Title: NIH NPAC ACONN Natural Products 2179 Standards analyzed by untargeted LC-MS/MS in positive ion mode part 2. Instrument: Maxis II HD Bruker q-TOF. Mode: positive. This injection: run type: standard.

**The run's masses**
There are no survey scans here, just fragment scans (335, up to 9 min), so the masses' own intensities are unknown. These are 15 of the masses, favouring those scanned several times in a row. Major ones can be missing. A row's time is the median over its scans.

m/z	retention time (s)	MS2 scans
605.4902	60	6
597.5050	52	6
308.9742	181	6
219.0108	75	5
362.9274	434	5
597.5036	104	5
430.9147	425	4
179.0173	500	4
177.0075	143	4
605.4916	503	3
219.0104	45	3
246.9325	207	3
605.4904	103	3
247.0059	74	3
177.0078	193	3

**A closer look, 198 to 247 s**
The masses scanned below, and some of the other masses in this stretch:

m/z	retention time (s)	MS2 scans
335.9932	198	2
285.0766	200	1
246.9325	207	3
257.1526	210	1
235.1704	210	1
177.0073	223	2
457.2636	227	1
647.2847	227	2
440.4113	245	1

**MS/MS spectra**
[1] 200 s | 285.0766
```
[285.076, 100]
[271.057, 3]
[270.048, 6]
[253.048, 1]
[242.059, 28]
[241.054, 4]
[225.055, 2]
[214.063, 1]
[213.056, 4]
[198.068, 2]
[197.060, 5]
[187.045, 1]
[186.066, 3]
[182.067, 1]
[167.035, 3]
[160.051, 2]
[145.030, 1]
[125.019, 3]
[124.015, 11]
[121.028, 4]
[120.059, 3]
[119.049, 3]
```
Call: [M+H]+ of C16H12O5: Genkwanin, COc1cc(O)c2c(=O)cc(-c3ccc(O)cc3)oc2c1, or an isomer much like it. Estimated probability 0.94.
Structure candidates for C16H12O5 [M+H]+, most likely first:
Genkwanin, COc1cc(O)c2c(=O)cc(-c3ccc(O)cc3)oc2c1, p=0.41
5-hydroxy-2-(3-hydroxyphenyl)-7-methoxychromen-4-one, COc1cc(O)c2c(=O)cc(-c3cccc(O)c3)oc2c1, p=0.11
other, p=0.48

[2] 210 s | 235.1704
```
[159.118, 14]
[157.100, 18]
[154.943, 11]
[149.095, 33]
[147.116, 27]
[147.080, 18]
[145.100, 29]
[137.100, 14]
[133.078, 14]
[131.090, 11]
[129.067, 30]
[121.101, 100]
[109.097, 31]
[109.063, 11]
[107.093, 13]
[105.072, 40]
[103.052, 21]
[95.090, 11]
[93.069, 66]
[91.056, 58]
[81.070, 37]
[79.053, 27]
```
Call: Ion formula C15H23O2+; adduct and structure open. Estimated probability 0.96.

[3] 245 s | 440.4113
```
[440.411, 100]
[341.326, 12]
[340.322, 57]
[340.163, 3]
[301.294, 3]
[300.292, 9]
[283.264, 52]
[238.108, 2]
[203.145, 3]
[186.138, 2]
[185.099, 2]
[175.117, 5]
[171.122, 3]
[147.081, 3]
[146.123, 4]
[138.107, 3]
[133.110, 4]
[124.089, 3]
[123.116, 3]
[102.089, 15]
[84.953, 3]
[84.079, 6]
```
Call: Ion C27H54NO3+, likely [M+H]+ of C27H53NO3; structure open. Estimated probability 0.91. Likely class: Fatty Acyls.
Structure candidates for C27H53NO3 [M+H]+, most likely first:
CCCCCCCCCCCCCCCC(=O)OCCN1C(C)(C)CC(O)CC1(C)C (in silico), p=0.21
other, p=0.79

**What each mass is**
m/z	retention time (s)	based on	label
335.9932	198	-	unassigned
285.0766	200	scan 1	Genkwanin or an isomer, C16H12O5 [M+H]+
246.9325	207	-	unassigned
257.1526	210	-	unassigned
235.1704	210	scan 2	C15H23O2+
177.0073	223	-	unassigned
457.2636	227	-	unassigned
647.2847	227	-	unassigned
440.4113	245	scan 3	probably C27H53NO3 [M+H]+